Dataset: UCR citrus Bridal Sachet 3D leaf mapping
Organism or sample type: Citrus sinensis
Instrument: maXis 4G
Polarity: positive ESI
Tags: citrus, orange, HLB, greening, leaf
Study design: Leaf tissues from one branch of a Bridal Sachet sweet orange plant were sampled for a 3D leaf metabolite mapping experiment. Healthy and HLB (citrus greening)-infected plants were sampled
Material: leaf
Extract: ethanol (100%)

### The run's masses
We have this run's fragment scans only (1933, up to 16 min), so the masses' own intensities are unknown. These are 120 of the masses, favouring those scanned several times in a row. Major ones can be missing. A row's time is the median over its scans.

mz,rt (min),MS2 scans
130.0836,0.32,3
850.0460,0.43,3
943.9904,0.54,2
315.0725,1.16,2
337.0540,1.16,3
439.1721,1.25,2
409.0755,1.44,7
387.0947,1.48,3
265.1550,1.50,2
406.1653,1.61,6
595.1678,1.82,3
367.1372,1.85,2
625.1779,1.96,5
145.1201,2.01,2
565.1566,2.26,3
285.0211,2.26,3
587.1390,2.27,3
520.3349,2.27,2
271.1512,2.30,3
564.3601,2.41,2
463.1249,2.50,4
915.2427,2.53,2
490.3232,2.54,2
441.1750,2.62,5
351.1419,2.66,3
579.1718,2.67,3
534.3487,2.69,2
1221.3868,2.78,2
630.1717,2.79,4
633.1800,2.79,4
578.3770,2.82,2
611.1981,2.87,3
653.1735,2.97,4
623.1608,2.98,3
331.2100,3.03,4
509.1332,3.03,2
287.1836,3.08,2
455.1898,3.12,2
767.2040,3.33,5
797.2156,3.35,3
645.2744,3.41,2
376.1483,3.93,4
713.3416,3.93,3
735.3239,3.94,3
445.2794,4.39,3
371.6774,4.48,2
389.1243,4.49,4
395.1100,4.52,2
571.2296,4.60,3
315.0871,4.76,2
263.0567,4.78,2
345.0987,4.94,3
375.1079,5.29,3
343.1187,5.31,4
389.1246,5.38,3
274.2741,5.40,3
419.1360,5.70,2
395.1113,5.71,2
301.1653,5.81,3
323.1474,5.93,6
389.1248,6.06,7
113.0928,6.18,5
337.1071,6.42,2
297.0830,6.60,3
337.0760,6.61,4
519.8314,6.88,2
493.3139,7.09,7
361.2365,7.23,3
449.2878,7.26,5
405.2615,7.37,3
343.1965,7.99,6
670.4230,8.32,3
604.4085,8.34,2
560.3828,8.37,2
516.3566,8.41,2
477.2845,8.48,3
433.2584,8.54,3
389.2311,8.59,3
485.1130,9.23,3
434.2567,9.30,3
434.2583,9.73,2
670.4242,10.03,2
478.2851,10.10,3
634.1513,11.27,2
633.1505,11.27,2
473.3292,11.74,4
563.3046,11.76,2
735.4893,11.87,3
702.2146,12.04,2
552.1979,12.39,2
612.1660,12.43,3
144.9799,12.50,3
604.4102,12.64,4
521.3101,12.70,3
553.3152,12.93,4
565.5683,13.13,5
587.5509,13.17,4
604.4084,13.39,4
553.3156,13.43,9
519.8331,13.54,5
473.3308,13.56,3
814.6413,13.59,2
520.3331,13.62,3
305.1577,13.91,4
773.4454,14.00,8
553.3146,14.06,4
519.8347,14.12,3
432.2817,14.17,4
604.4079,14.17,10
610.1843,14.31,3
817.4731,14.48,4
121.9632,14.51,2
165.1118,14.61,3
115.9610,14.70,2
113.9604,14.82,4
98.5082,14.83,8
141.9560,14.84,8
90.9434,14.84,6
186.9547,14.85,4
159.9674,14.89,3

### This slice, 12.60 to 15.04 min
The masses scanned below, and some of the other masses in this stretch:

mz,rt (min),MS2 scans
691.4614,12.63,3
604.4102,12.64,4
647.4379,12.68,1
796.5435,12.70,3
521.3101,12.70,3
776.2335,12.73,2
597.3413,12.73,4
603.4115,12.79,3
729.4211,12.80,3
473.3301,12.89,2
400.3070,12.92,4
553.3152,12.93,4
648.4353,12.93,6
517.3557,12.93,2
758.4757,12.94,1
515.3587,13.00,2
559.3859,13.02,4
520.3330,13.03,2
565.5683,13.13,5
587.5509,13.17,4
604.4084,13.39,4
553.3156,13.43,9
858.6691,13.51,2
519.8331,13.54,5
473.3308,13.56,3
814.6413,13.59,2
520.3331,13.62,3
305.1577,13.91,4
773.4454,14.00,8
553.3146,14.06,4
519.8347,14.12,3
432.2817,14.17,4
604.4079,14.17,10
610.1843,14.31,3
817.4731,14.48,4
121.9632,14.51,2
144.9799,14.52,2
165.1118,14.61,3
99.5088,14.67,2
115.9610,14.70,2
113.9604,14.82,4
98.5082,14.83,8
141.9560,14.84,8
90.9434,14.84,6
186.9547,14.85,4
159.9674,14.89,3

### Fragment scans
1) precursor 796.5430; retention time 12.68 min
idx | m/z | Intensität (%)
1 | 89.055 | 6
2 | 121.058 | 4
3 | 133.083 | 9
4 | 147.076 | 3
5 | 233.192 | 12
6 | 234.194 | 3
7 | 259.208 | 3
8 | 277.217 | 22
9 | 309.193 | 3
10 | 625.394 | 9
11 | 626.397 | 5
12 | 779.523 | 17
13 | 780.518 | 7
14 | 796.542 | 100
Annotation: The ion is C40H78NO14+. A better scan would help confirm this.

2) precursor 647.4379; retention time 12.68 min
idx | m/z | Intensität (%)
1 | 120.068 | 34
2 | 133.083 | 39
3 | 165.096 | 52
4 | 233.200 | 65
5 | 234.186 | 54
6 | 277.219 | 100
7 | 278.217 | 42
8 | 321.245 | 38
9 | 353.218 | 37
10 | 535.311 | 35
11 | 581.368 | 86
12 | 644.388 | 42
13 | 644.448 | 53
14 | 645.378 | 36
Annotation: Best ion formula, uncertain: C34H63O11+. A better scan would help confirm this. Much of the strong signal is not assigned to this ion.

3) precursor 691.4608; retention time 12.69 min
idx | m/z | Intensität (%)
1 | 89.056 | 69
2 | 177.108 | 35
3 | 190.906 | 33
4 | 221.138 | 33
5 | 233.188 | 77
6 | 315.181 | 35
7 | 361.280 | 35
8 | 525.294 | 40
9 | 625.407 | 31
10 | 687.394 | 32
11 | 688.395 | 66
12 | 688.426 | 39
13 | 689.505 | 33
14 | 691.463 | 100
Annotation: Best ion formula, uncertain: C36H67O12+. A better scan would help confirm this. Much of the strong signal is not assigned to this ion.

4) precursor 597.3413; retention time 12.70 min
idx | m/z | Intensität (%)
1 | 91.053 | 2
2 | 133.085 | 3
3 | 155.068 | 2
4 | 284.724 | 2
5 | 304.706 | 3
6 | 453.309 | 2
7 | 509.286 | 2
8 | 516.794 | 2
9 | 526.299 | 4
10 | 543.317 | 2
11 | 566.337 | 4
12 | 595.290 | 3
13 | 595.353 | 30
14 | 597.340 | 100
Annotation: Best ion formula, uncertain: C30H54KO9+. This ion alone may not settle the call.

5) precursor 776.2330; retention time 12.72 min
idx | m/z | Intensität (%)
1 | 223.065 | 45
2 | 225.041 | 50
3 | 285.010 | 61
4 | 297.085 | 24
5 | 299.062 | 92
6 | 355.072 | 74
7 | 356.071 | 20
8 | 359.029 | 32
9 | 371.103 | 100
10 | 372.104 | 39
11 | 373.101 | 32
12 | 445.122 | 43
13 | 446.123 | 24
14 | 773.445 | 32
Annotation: Reads as siloxane background ion. Estimated probability 0.95.

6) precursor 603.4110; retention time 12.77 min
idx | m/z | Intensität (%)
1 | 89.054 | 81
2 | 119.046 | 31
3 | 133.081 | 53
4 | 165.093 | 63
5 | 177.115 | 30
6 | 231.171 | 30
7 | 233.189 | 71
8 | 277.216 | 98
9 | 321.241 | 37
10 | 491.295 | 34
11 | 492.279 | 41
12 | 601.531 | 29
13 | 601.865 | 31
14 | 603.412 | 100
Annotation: Best ion formula, uncertain: C32H59O10+. A better scan would help confirm this. Much of the strong signal is not assigned to this ion.

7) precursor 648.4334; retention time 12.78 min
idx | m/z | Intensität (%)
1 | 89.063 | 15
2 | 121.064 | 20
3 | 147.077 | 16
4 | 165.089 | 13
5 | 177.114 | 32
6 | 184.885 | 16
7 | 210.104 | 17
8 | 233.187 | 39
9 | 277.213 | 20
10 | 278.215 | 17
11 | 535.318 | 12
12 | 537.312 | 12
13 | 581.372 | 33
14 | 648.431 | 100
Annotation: Best ion formula, uncertain: C34H63O11+. What was isolated is the M+1 isotope of that ion.

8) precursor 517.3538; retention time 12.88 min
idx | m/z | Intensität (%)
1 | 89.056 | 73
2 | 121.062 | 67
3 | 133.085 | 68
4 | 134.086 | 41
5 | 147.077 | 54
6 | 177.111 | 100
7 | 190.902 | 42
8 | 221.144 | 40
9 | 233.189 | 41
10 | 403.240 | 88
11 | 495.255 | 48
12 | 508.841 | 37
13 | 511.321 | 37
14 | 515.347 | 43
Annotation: Best ion formula, uncertain: C31H49O6+. A better scan would help confirm this. Much of the strong signal is not assigned to this ion.

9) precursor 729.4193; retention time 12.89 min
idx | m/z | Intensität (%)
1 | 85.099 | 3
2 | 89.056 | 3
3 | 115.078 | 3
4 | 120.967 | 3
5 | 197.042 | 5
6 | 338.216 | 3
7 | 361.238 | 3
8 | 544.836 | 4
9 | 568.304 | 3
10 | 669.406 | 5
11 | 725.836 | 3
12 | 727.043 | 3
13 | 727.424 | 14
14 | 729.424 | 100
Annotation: Best ion formula, uncertain: C39H62NaO11+. A better scan would help confirm this.

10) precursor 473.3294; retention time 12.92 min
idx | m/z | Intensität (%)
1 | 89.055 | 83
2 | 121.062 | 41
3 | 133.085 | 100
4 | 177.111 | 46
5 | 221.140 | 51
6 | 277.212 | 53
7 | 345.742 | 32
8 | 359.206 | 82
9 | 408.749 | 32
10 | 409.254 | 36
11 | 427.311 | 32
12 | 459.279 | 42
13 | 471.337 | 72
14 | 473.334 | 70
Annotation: Best ion formula, uncertain: C26H47O7+. What was isolated is the M+2 isotope of that ion.

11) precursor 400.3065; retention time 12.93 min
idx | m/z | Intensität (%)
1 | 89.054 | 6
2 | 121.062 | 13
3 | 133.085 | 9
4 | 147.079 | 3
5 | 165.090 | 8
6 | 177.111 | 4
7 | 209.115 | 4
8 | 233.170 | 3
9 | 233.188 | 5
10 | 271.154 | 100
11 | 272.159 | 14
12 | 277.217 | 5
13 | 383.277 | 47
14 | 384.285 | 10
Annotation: [M+NH4]+ of C22H38O5; best candidate, uncertain: Triton X-45(n=4), CC(C)(C)CC(C)(C)c1ccc(OCCOCCOCCOCCO)cc1. Estimated probability 0.66.
Fragment ions: 165.090 C10H13O2+; 209.115 C12H17O3+; 271.154 C14H23O5+; 383.277 C22H39O5+ loss of NH3
Chance of each structure for C22H38O5 [M+NH4]+: Triton X-45(n=4), CC(C)(C)CC(C)(C)c1ccc(OCCOCCOCCOCCO)cc1 66%; CCCCCC(C)(C)c1ccc(OCCOCCOCCOCCO)cc1 3%; not listed 31%

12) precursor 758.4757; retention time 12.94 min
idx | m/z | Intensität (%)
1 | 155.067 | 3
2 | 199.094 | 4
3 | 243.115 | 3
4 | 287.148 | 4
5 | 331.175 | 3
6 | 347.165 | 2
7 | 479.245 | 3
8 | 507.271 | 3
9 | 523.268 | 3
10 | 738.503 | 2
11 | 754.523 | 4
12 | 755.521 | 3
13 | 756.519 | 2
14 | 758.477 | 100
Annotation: The ion is C32H72NO18+. This ion alone may not settle the call.

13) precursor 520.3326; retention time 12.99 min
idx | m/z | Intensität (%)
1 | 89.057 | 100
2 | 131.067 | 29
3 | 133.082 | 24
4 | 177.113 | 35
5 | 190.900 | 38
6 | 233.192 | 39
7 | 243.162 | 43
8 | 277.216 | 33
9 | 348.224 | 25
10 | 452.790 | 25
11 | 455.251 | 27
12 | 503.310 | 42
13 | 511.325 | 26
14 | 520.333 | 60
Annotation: Best ion formula, uncertain: C22H50NO12+. A better scan would help confirm this. Much of the strong signal is not assigned to this ion.

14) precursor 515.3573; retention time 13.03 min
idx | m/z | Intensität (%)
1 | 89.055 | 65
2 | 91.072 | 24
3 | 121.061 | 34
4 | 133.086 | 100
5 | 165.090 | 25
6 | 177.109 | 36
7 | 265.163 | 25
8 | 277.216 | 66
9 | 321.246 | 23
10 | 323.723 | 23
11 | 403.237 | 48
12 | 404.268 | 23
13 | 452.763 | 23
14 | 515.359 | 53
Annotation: Best ion formula, uncertain: C28H51O8+. Much of the strong signal is not assigned to this ion.

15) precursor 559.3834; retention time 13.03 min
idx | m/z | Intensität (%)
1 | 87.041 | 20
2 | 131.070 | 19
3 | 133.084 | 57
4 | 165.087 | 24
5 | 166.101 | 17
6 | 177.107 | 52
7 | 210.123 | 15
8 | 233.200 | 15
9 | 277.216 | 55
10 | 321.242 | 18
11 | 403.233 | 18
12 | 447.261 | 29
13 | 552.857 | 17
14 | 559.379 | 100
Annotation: Best ion formula, uncertain: C30H55O9+. Much of the strong signal is not assigned to this ion.

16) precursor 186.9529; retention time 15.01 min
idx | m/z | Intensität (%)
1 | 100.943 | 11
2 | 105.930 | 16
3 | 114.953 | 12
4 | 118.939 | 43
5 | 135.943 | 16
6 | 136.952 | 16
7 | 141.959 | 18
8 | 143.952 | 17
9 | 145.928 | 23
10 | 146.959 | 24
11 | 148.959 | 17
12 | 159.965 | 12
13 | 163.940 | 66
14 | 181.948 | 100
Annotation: Reads as inorganic or metal-containing ion. A better scan would help confirm this. Estimated probability 0.74.

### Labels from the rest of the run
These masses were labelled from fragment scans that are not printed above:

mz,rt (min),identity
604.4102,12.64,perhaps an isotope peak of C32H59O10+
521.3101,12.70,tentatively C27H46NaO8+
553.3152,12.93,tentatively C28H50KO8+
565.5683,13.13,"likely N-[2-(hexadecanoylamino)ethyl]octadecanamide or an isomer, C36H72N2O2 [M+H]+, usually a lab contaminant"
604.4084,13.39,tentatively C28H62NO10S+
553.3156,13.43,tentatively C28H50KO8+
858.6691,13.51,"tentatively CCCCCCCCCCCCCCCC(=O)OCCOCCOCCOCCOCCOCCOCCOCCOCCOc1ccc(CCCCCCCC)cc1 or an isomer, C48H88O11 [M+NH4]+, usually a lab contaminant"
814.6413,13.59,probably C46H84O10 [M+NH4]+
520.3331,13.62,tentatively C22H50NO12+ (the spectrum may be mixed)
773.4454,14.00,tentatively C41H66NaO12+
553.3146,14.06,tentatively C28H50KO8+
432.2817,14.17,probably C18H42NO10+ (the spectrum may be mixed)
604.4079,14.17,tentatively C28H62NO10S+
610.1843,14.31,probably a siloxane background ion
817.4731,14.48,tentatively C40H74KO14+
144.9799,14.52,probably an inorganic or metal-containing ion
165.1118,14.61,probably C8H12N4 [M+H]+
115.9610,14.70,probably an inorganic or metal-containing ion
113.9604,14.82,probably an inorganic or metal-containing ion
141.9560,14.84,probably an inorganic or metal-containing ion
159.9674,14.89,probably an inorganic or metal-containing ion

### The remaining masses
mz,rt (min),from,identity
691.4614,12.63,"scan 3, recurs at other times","tentatively C36H67O12+ (the spectrum may be mixed) (perhaps background, or a peak's tail)"
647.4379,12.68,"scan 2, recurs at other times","tentatively C34H63O11+ (the spectrum may be mixed) (perhaps background, or a peak's tail)"
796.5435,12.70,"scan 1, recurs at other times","probably C40H78NO14+ (perhaps background, or a peak's tail)"
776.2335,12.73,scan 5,probably a siloxane background ion
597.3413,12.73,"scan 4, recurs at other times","tentatively C30H54KO9+ (perhaps background, or a peak's tail)"
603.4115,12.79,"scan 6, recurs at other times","tentatively C32H59O10+ (the spectrum may be mixed) (perhaps background, or a peak's tail)"
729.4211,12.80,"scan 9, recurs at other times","tentatively C39H62NaO11+ (perhaps background, or a peak's tail)"
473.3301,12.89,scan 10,perhaps an isotope peak of C26H47O7+
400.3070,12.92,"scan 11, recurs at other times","tentatively Triton X-45(n=4), C22H38O5 [M+NH4]+, usually a lab contaminant (perhaps background, or a peak's tail)"
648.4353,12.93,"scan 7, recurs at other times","perhaps an isotope peak of C34H63O11+ (perhaps background, or a peak's tail)"
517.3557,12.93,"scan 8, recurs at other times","tentatively C31H49O6+ (the spectrum may be mixed) (perhaps background, or a peak's tail)"
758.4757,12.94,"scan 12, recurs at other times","probably C32H72NO18+ (perhaps background, or a peak's tail)"
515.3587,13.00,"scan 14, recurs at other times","tentatively C28H51O8+ (the spectrum may be mixed) (perhaps background, or a peak's tail)"
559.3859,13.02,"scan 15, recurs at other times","tentatively C30H55O9+ (the spectrum may be mixed) (perhaps background, or a peak's tail)"
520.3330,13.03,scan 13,tentatively C22H50NO12+ (the spectrum may be mixed)
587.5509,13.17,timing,"probably [M+Na]+ of the molecule that gives 565.5683 (likely N-[2-(hexadecanoylamino)ethyl]octadecanamide or an isomer), usually a lab contaminant"
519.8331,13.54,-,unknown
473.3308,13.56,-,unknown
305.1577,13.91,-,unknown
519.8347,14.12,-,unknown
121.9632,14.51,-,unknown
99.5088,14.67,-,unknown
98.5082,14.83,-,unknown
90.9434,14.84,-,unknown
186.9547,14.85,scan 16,probably an inorganic or metal-containing ion

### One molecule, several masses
- At 13.13 min, 2 masses probably come from one molecule, likely N-[2-(hexadecanoylamino)ethyl]octadecanamide or an isomer (C36H72N2O2), usually a lab contaminant: 565.5683 [M+H]+ and 587.5509 [M+Na]+.